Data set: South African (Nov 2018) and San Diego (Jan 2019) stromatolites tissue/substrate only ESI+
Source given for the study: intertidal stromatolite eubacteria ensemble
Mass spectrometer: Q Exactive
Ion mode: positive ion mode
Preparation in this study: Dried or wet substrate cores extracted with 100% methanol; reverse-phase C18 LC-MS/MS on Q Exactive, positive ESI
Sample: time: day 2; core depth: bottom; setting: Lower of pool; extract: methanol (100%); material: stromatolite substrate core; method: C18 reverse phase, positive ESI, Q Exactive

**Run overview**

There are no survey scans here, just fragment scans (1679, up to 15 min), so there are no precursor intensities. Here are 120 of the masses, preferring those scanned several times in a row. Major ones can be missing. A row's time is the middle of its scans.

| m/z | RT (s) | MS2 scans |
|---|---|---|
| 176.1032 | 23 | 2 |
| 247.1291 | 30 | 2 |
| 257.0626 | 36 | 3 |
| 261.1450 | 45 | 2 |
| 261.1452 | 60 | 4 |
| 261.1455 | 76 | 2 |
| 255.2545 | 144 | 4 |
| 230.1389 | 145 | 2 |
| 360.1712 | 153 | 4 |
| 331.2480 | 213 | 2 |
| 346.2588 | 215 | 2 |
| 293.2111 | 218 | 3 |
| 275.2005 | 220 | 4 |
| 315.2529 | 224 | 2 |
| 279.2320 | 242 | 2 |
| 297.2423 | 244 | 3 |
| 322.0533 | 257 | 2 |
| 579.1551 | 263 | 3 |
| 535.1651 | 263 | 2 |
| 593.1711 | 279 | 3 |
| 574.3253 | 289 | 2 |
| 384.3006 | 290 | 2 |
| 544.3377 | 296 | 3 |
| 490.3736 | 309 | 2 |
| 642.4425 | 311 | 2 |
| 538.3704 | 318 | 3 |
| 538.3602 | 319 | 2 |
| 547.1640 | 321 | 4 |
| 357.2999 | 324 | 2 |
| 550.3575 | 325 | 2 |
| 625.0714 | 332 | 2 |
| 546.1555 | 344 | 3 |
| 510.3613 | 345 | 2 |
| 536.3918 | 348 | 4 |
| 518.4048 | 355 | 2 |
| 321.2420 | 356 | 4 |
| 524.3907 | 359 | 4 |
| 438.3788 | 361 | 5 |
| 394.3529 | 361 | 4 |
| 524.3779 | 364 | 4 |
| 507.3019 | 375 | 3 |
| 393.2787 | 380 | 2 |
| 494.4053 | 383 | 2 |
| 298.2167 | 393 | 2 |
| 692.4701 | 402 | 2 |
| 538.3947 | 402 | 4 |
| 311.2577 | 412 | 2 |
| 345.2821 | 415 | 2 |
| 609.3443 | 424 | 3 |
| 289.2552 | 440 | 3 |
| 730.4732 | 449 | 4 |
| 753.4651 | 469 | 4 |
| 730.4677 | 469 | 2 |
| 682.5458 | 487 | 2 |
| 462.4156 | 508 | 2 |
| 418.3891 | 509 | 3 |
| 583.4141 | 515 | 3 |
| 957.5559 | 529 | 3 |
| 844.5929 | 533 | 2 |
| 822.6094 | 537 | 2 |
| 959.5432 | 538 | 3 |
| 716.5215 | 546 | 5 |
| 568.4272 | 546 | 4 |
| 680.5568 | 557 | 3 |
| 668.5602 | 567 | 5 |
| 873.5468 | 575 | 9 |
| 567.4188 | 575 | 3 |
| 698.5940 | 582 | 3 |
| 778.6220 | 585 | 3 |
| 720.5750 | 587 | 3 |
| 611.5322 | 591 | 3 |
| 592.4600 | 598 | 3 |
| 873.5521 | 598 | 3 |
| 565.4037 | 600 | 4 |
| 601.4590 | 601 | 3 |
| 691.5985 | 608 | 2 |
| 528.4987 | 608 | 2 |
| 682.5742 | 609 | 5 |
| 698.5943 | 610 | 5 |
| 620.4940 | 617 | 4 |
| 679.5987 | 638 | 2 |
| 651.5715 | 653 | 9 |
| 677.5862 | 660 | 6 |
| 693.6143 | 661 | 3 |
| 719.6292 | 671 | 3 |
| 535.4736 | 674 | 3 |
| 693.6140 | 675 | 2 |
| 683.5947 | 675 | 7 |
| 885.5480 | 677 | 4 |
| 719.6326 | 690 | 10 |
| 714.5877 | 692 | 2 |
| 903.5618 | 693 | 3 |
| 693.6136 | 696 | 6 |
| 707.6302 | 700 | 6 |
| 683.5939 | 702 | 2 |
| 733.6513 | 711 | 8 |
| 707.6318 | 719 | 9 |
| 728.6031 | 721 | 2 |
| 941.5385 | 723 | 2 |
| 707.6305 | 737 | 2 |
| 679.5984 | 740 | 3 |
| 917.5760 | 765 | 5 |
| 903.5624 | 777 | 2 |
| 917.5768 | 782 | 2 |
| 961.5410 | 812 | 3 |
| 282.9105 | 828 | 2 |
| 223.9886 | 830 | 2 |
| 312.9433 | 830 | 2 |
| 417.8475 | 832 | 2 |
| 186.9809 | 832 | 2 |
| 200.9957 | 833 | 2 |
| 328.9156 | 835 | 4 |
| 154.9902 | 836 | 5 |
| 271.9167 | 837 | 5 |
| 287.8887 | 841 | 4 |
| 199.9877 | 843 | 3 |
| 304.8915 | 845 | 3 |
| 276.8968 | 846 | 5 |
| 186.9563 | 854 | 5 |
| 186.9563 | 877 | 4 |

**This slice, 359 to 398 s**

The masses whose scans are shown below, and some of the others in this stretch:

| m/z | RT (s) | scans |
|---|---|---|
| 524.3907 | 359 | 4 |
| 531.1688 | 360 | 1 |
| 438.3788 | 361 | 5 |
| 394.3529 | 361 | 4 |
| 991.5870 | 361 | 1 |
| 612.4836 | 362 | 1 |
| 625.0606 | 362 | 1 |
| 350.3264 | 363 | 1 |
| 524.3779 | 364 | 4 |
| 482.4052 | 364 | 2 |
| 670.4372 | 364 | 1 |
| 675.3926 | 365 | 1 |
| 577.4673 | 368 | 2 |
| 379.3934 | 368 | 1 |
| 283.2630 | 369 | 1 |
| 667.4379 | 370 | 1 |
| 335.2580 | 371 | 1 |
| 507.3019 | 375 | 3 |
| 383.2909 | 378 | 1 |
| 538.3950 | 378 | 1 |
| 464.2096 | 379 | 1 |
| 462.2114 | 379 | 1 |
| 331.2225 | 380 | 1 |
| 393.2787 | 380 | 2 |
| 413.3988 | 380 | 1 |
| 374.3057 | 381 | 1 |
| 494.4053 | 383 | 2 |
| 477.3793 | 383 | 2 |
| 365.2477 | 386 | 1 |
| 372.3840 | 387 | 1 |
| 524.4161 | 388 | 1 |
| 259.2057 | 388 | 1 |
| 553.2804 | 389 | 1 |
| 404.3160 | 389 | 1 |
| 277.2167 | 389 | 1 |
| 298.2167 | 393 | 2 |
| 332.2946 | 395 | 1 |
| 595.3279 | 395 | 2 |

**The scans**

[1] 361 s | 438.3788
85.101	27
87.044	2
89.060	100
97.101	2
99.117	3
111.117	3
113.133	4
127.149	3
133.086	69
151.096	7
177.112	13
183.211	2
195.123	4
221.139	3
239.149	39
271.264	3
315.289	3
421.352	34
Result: Likely formula C23H48O6 ([M+NH4]+, ion C23H52NO6+). Confidence 0.99. Likely class: Organooxygen compounds.
Assigned peaks:
  m/z 421.352 C23H49O6+ loss of NH3
  m/z 239.149 C10H23O6+
  m/z 151.096 C6H15O4+
  m/z 85.101 C6H13+

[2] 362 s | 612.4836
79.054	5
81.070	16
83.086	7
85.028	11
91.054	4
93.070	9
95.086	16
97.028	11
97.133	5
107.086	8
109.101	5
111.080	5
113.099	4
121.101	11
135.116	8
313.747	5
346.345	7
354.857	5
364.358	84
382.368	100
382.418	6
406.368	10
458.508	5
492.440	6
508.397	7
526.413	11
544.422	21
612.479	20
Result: A weak lead: HexCer 29:1;O2, C35H67NO8, [M+H-H2O]+. Confidence 0.55.
Assigned peaks:
  m/z 612.479 C35H66NO7+ precursor
  m/z 544.422 C30H58NO7+ loss of C5H8
  m/z 492.440 C31H58NO3+
  m/z 406.368 C26H48NO2+
  m/z 382.368 C24H48NO2+
  m/z 364.358 C24H46NO+
  m/z 346.345 C24H44N+
  m/z 135.116 C10H15+
  m/z 121.101 C9H13+
  m/z 111.080 C7H11O+
  m/z 109.101 C8H13+
  m/z 107.086 C8H11+
  m/z 97.028 C5H5O2+
  m/z 95.086 C7H11+
  m/z 93.070 C7H9+
  m/z 91.054 C7H7+
  m/z 85.028 C4H5O2+
  m/z 83.086 C6H11+
  m/z 81.070 C6H9+
  m/z 79.054 C6H7+

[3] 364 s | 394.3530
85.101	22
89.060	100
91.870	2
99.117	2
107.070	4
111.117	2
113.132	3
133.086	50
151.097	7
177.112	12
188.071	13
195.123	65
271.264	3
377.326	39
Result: Likely formula C21H44O5 ([M+NH4]+, ion C21H48NO5+). Confidence 0.95.
Possible structures for C21H44O5 [M+NH4]+ (probability):
  13% 2-[2-[2-(2-tridecoxyethoxy)ethoxy]ethoxy]ethanol, CCCCCCCCCCCCCOCCOCCOCCOCCO
  6% 2-[2-[2-(2-tridecan-7-yloxyethoxy)ethoxy]ethoxy]ethanol, CCCCCCC(CCCCCC)OCCOCCOCCOCCO
  4% CCCCCCCCCCCC(C)OCCOCCOCCOCCO (in silico)
  77% something else
Assigned peaks:
  m/z 377.326 C21H45O5+ loss of NH3
  m/z 195.123 C8H19O5+
  m/z 151.097 C6H15O4+
  m/z 107.070 C4H11O3+
  m/z 85.101 C6H13+

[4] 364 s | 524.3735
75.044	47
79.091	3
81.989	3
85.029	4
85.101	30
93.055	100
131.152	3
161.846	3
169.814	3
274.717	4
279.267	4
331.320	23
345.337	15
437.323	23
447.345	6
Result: Formula only (level 4): C33H49NO4, [M+H]+.
Assigned peaks:
  m/z 447.345 C28H47O4+ loss of C5H3N
  m/z 331.320 C20H43O3+
  m/z 93.055 C3H9O3+
  m/z 85.101 C6H13+
  m/z 85.029 C4H5O2+
  m/z 75.044 C3H7O2+

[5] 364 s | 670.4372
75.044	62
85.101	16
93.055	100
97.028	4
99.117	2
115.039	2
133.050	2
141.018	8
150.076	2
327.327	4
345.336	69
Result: Formula candidates: C32H64NO13+, score 0.71. Top candidate: [M+NH4]+ of C32H60O13. Assuming C32H64NO13+: assigned ions: 345.336 C21H45O3+, 141.018 C6H5O4+, 97.028 C5H5O2+, 93.055 C3H9O3+, 85.101 C6H13+, 75.044 C3H7O2+.

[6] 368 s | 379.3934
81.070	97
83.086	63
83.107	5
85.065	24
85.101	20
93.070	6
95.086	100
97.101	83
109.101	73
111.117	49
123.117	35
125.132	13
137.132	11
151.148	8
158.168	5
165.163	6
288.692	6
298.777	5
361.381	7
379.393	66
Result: Composition C26H51O+; not identified further. Confidence 0.98.
Assigned peaks:
  m/z 379.393 C26H51O+ precursor
  m/z 165.163 C12H21+
  m/z 151.148 C11H19+
  m/z 137.132 C10H17+
  m/z 125.132 C9H17+
  m/z 123.117 C9H15+
  m/z 111.117 C8H15+
  m/z 109.101 C8H13+
  m/z 97.101 C7H13+
  m/z 95.086 C7H11+
  m/z 93.070 C7H9+
  m/z 85.101 C6H13+
  m/z 85.065 C5H9O+
  m/z 83.086 C6H11+
  m/z 81.070 C6H9+

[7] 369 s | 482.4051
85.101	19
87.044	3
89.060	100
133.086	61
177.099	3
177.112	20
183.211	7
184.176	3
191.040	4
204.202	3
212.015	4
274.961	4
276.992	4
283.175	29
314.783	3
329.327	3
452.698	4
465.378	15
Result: Likely formula C25H52O7 ([M+NH4]+, ion C25H56NO7+). Confidence 0.97.
Assigned peaks:
  m/z 465.378 C25H53O7+ loss of NH3
  m/z 283.175 C12H27O7+
  m/z 183.211 C13H27+
  m/z 85.101 C6H13+

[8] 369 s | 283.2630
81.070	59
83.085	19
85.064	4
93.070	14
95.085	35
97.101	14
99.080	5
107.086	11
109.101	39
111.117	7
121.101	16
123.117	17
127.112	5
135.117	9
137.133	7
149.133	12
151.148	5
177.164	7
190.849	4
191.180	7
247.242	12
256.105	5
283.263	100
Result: Level 3: C18H34O2 | [M+H]+ | FA 18:1 or isomer.
Assigned peaks:
  m/z 283.263 C18H35O2+ precursor
  m/z 247.242 C18H31+ loss of 2 H2O
  m/z 151.148 C11H19+
  m/z 149.133 C11H17+
  m/z 137.133 C10H17+
  m/z 135.117 C10H15+
  m/z 123.117 C9H15+
  m/z 121.101 C9H13+
  m/z 111.117 C8H15+
  m/z 109.101 C8H13+
  m/z 107.086 C8H11+
  m/z 99.080 C6H11O+
  m/z 97.101 C7H13+
  m/z 95.085 C7H11+
  m/z 93.070 C7H9+
  m/z 85.064 C5H9O+
  m/z 83.085 C6H11+
  m/z 81.070 C6H9+

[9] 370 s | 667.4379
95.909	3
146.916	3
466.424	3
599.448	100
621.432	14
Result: Precursor loses CH2O2 to 621.432. Formula candidates: C32H63N2O12+, score 0.39.

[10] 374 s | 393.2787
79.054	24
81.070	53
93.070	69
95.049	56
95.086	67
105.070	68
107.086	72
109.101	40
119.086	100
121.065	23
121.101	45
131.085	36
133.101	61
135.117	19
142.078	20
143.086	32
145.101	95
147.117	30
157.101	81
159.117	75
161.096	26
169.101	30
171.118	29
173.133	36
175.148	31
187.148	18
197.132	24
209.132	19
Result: Likely formula C27H36O2 ([M+H]+, ion C27H37O2+). Confidence 0.75. Likely class: Prenol lipids.
Possible structures for C27H36O2 [M+H]+ (probability):
  37% 3-hydroxy-10'-apo-alpha-carotenal, CC(C=CC=O)=CC=CC=C(C)C=CC=C(C)C=CC1C(C)=CC(O)CC1(C)C
  63% something else
Assigned peaks:
  m/z 209.132 C16H17+
  m/z 197.132 C15H17+
  m/z 187.148 C14H19+
  m/z 175.148 C13H19+
  m/z 173.133 C13H17+
  m/z 171.118 C13H15+
  m/z 169.101 C13H13+
  m/z 161.096 C11H13O+
  m/z 159.117 C12H15+
  m/z 157.101 C12H13+
  m/z 147.117 C11H15+
  m/z 145.101 C11H13+
  m/z 143.086 C11H11+
  m/z 142.078 C11H10+•
  m/z 135.117 C10H15+
  m/z 133.101 C10H13+
  m/z 131.085 C10H11+
  m/z 121.101 C9H13+
  m/z 121.065 C8H9O+
  m/z 119.086 C9H11+
  m/z 109.101 C8H13+
  m/z 107.086 C8H11+
  m/z 105.070 C8H9+
  m/z 95.086 C7H11+
  m/z 95.049 C6H7O+
  m/z 93.070 C7H9+
  m/z 81.070 C6H9+
  m/z 79.054 C6H7+

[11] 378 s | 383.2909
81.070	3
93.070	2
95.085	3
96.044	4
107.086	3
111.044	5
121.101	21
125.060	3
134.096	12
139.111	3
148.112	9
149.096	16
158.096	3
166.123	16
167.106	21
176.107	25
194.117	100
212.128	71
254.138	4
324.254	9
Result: Likely formula C21H35NO4 ([M+NH4]+, ion C21H39N2O4+). Confidence 0.98.
Assigned peaks:
  m/z 324.254 C19H34NO3+ loss of C2H5NO
  m/z 254.138 C13H20NO4+
  m/z 212.128 C11H18NO3+
  m/z 194.117 C11H16NO2+
  m/z 176.107 C11H14NO+
  m/z 167.106 C10H15O2+
  m/z 166.123 C10H16NO+
  m/z 149.096 C10H13O+
  m/z 148.112 C10H14N+
  m/z 134.096 C9H12N+
  m/z 121.101 C9H13+
  m/z 111.044 C6H7O2+

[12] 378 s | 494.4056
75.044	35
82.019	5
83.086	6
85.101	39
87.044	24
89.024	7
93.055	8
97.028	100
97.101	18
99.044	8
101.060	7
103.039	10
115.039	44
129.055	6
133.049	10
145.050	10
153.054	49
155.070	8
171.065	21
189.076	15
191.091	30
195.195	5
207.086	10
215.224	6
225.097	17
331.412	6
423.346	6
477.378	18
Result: Likely formula C26H52O7 ([M+NH4]+, ion C26H56NO7+). Confidence 1.00. Likely class: Glycerolipids.
Possible structures for C26H52O7 [M+NH4]+ (probability):
  11% CCCCCCCCCCCCCCCCCCOCC(O)COC1C(O)C(O)C(O)C1O (in silico)
  3% CC(C)CCCCCCCCCCCCCCCOCC(O)COC1C(O)C(O)C(O)C1O (in silico)
  86% something else
Assigned peaks:
  m/z 477.378 C26H53O7+ loss of NH3
  m/z 423.346 C26H47O4+
  m/z 225.097 C8H17O7+
  m/z 207.086 C8H15O6+
  m/z 191.091 C8H15O5+
  m/z 189.076 C8H13O5+
  m/z 171.065 C8H11O4+
  m/z 155.070 C8H11O3+
  m/z 153.054 C8H9O3+
  m/z 145.050 C6H9O4+
  m/z 133.049 C5H9O4+
  m/z 129.055 C6H9O3+
  m/z 115.039 C5H7O3+
  m/z 103.039 C4H7O3+
  m/z 101.060 C5H9O2+
  m/z 99.044 C5H7O2+
  m/z 97.101 C7H13+
  m/z 97.028 C5H5O2+
  m/z 93.055 C3H9O3+
  m/z 89.024 C3H5O3+
  m/z 87.044 C4H7O2+
  m/z 85.101 C6H13+
  m/z 83.086 C6H11+
  m/z 75.044 C3H7O2+

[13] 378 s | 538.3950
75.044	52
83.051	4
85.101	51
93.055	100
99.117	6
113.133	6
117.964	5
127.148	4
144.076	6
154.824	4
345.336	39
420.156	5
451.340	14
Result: Likely formula C27H52O9 ([M+NH4]+, ion C27H56NO9+). Confidence 0.98. Likely class: Organooxygen compounds.
Possible structures for C27H52O9 [M+NH4]+ (probability):
  14% CCCCCCCCCCCCCCCCCCOCC(O)COC1OC(C(=O)O)C(O)C(O)C1O (in silico)
  3% CCCCCCCCCCCCCCCCCCOCC(CO)OC1OC(C(=O)O)C(O)C(O)C1O (in silico)
  83% something else
Assigned peaks:
  m/z 345.336 C21H45O3+
  m/z 127.148 C9H19+
  m/z 113.133 C8H17+
  m/z 99.117 C7H15+
  m/z 93.055 C3H9O3+
  m/z 85.101 C6H13+
  m/z 75.044 C3H7O2+

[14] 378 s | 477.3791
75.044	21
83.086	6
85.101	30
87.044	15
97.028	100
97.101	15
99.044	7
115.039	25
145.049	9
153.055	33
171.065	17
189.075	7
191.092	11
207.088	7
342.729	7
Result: Elutes with scan 12, and the two masses fit one molecule, C26H52O7, as [M+NH4]+ there and [M+H]+ here. So this ion is probably C26H53O7+.
Possible structures for C26H52O7 [M+H]+ (probability):
  13% CCCCCCCCCCCCCCCCCCOCC(O)COC1C(O)C(O)C(O)C1O (in silico)
  4% CCCCCCCCCCCCCCCCCCOCC(CO)OC1OCC(O)C(O)C1O
  3% 2-(2-hydroxy-3-octadecoxypropoxy)oxane-3,4,5-triol, CCCCCCCCCCCCCCCCCCOCC(O)COC1OCC(O)C(O)C1O
  3% CC(C)CCCCCCCCCCCCCCCOCC(O)COC1C(O)C(O)C(O)C1O (in silico)
  77% something else
Assigned peaks:
  m/z 191.092 C8H15O5+
  m/z 189.075 C8H13O5+
  m/z 171.065 C8H11O4+
  m/z 153.055 C8H9O3+
  m/z 145.049 C6H9O4+
  m/z 115.039 C5H7O3+
  m/z 99.044 C5H7O2+
  m/z 97.101 C7H13+
  m/z 97.028 C5H5O2+
  m/z 87.044 C4H7O2+
  m/z 85.101 C6H13+
  m/z 83.086 C6H11+
  m/z 75.044 C3H7O2+

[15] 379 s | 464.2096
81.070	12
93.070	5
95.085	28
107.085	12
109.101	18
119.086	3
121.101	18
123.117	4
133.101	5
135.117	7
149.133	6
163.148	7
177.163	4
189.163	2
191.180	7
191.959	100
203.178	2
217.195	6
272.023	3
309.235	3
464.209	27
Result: Fragments with one fitting formula: 163.148 C12H19+, 149.133 C11H17+, 135.117 C10H15+, 121.101 C9H13+, 109.101 C8H13+, 107.085 C8H11+, 95.085 C7H11+, 93.070 C7H9+, 81.070 C6H9+.

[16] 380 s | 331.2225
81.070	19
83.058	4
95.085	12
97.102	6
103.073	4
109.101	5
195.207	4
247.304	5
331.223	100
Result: Ion formula probably C19H32NaO3+. Another ion of the same compound would help confirm this. Confidence 0.68.
Assigned peaks:
  m/z 331.223 C19H32NaO3+ precursor
  m/z 109.101 C8H13+
  m/z 97.102 C7H13+
  m/z 95.085 C7H11+
  m/z 81.070 C6H9+

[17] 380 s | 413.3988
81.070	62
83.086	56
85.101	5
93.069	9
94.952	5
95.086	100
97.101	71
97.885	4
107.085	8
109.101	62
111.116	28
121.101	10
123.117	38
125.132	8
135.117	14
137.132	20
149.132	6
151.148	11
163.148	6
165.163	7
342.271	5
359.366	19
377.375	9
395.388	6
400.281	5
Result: Likely formula C26H52O3 ([M+H]+, ion C26H53O3+). Confidence 0.86.
Assigned peaks:
  m/z 395.388 C26H51O2+ loss of H2O
  m/z 359.366 C26H47+ loss of 3 H2O
  m/z 165.163 C12H21+
  m/z 163.148 C12H19+
  m/z 151.148 C11H19+
  m/z 149.132 C11H17+
  m/z 137.132 C10H17+
  m/z 135.117 C10H15+
  m/z 125.132 C9H17+
  m/z 123.117 C9H15+
  m/z 121.101 C9H13+
  m/z 111.116 C8H15+
  m/z 109.101 C8H13+
  m/z 107.085 C8H11+
  m/z 97.101 C7H13+
  m/z 95.086 C7H11+
  m/z 93.069 C7H9+
  m/z 85.101 C6H13+
  m/z 83.086 C6H11+
  m/z 81.070 C6H9+

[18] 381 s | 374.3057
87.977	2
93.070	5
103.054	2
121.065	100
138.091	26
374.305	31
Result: Composition C24H40NO2+; not identified further. Confidence 1.00. Likely class: Phenols.
Assigned peaks:
  m/z 374.305 C24H40NO2+ precursor
  m/z 138.091 C8H12NO+
  m/z 121.065 C8H9O+
  m/z 93.070 C7H9+

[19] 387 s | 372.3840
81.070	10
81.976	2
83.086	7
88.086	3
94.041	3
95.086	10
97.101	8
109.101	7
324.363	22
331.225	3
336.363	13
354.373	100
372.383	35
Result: Likely formula C23H49NO2 ([M+H]+, ion C23H50NO2+). Confidence 0.98.
Assigned peaks:
  m/z 372.383 C23H50NO2+ precursor
  m/z 354.373 C23H48NO+ loss of H2O
  m/z 336.363 C23H46N+ loss of 2 H2O
  m/z 324.363 C22H46N+ loss of CH4O2
  m/z 109.101 C8H13+
  m/z 97.101 C7H13+
  m/z 95.086 C7H11+
  m/z 83.086 C6H11+
  m/z 81.070 C6H9+

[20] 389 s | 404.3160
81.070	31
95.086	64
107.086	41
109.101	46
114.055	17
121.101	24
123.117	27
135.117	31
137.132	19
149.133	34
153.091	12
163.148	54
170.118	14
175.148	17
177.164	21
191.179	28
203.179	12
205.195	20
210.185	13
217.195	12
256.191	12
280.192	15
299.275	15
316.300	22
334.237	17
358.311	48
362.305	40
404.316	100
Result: Likely formula C25H41NO3 ([M+H]+, ion C25H42NO3+). Confidence 0.90. Likely class: Prenol lipids.
Assigned peaks:
  m/z 404.316 C25H42NO3+ precursor
  m/z 362.305 C23H40NO2+ loss of C2H2O
  m/z 358.311 C24H40NO+ loss of CH2O2
  m/z 334.237 C20H32NO3+ loss of C5H10
  m/z 316.300 C22H38N+ loss of C3H4O3
  m/z 299.275 C22H35+
  m/z 280.192 C16H26NO3+
  m/z 256.191 C14H26NO3+
  m/z 217.195 C16H25+
  m/z 210.185 C13H24NO+
  m/z 205.195 C15H25+
  m/z 203.179 C15H23+
  m/z 191.179 C14H23+
  m/z 177.164 C13H21+
  m/z 175.148 C13H19+
  m/z 170.118 C9H16NO2+
  m/z 163.148 C12H19+
  m/z 153.091 C9H13O2+
  m/z 149.133 C11H17+
  m/z 137.132 C10H17+
  m/z 135.117 C10H15+
  m/z 123.117 C9H15+
  m/z 121.101 C9H13+
  m/z 114.055 C5H8NO2+
  m/z 109.101 C8H13+
  m/z 107.086 C8H11+
  m/z 95.086 C7H11+
  m/z 81.070 C6H9+

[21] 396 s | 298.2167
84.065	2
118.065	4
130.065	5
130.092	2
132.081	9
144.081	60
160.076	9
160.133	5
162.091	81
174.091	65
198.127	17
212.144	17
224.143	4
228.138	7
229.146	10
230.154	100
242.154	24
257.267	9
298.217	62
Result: Likely formula C20H27NO ([M+H]+, ion C20H28NO+). Confidence 0.86.
Assigned peaks:
  m/z 298.217 C20H28NO+ precursor
  m/z 242.154 C16H20NO+ loss of C4H8
  m/z 230.154 C15H20NO+ loss of C5H8
  m/z 228.138 C15H18NO+ loss of C5H10
  m/z 212.144 C15H18N+ loss of C5H10O
  m/z 198.127 C14H16N+
  m/z 174.091 C11H12NO+
  m/z 162.091 C10H12NO+
  m/z 160.076 C10H10NO+
  m/z 144.081 C10H10N+
  m/z 132.081 C9H10N+
  m/z 130.065 C9H8N+
  m/z 118.065 C8H8N+

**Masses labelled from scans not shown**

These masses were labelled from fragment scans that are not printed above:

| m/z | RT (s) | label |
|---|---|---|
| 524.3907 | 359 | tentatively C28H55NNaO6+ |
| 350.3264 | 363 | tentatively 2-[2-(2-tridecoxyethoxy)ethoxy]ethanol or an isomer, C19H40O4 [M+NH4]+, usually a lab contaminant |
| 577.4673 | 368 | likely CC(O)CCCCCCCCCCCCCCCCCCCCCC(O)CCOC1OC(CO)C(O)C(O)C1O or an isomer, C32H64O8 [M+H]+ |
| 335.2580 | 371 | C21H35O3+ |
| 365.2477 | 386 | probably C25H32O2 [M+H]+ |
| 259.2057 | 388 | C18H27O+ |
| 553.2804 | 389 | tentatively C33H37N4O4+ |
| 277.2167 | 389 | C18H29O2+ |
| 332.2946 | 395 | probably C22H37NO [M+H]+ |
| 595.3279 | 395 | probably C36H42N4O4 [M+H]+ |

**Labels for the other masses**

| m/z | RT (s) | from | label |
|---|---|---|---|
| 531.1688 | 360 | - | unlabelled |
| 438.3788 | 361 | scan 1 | probably C23H48O6 [M+NH4]+, in a PEG-type series, so probably a contaminant |
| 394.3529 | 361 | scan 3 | probably C21H44O5 [M+NH4]+, in a PEG-type series, so probably a contaminant |
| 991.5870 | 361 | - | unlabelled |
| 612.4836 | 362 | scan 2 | tentatively HexCer 29:1;O2, C35H67NO8 [M+H-H2O]+ |
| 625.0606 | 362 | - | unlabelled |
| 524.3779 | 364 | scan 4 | probably C33H49NO4 [M+H]+ |
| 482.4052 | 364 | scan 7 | probably C25H52O7 [M+NH4]+, in a PEG-type series, so probably a contaminant |
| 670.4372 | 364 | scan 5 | unlabelled |
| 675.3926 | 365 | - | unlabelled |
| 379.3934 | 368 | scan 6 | C26H51O+ |
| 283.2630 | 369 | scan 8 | tentatively FA 18:1 or an isomer, C18H34O2 [M+H]+ |
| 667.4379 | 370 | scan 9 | unlabelled |
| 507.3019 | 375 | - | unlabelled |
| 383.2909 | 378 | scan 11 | probably C21H35NO4 [M+NH4]+ |
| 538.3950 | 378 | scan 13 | probably C27H52O9 [M+NH4]+ |
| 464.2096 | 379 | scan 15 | unlabelled |
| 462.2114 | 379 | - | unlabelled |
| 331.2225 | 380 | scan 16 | tentatively C19H32NaO3+ |
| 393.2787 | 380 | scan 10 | probably C27H36O2 [M+H]+ |
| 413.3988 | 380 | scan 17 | probably C26H52O3 [M+H]+ |
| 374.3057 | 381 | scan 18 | C24H40NO2+ |
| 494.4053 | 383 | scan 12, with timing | probably [M+NH4]+ of the molecule that gives 477.3793 (C26H52O7) |
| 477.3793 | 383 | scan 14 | probably C26H52O7 [M+H]+ |
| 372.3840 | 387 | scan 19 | probably C23H49NO2 [M+H]+ |
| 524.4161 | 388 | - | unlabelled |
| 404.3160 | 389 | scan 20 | probably C25H41NO3 [M+H]+ |
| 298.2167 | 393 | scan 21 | probably C20H27NO [M+H]+ |

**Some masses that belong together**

- At 383 s, 2 masses probably come from one molecule, C26H52O7: 477.3793 [M+H]+ and 494.4053 [M+NH4]+.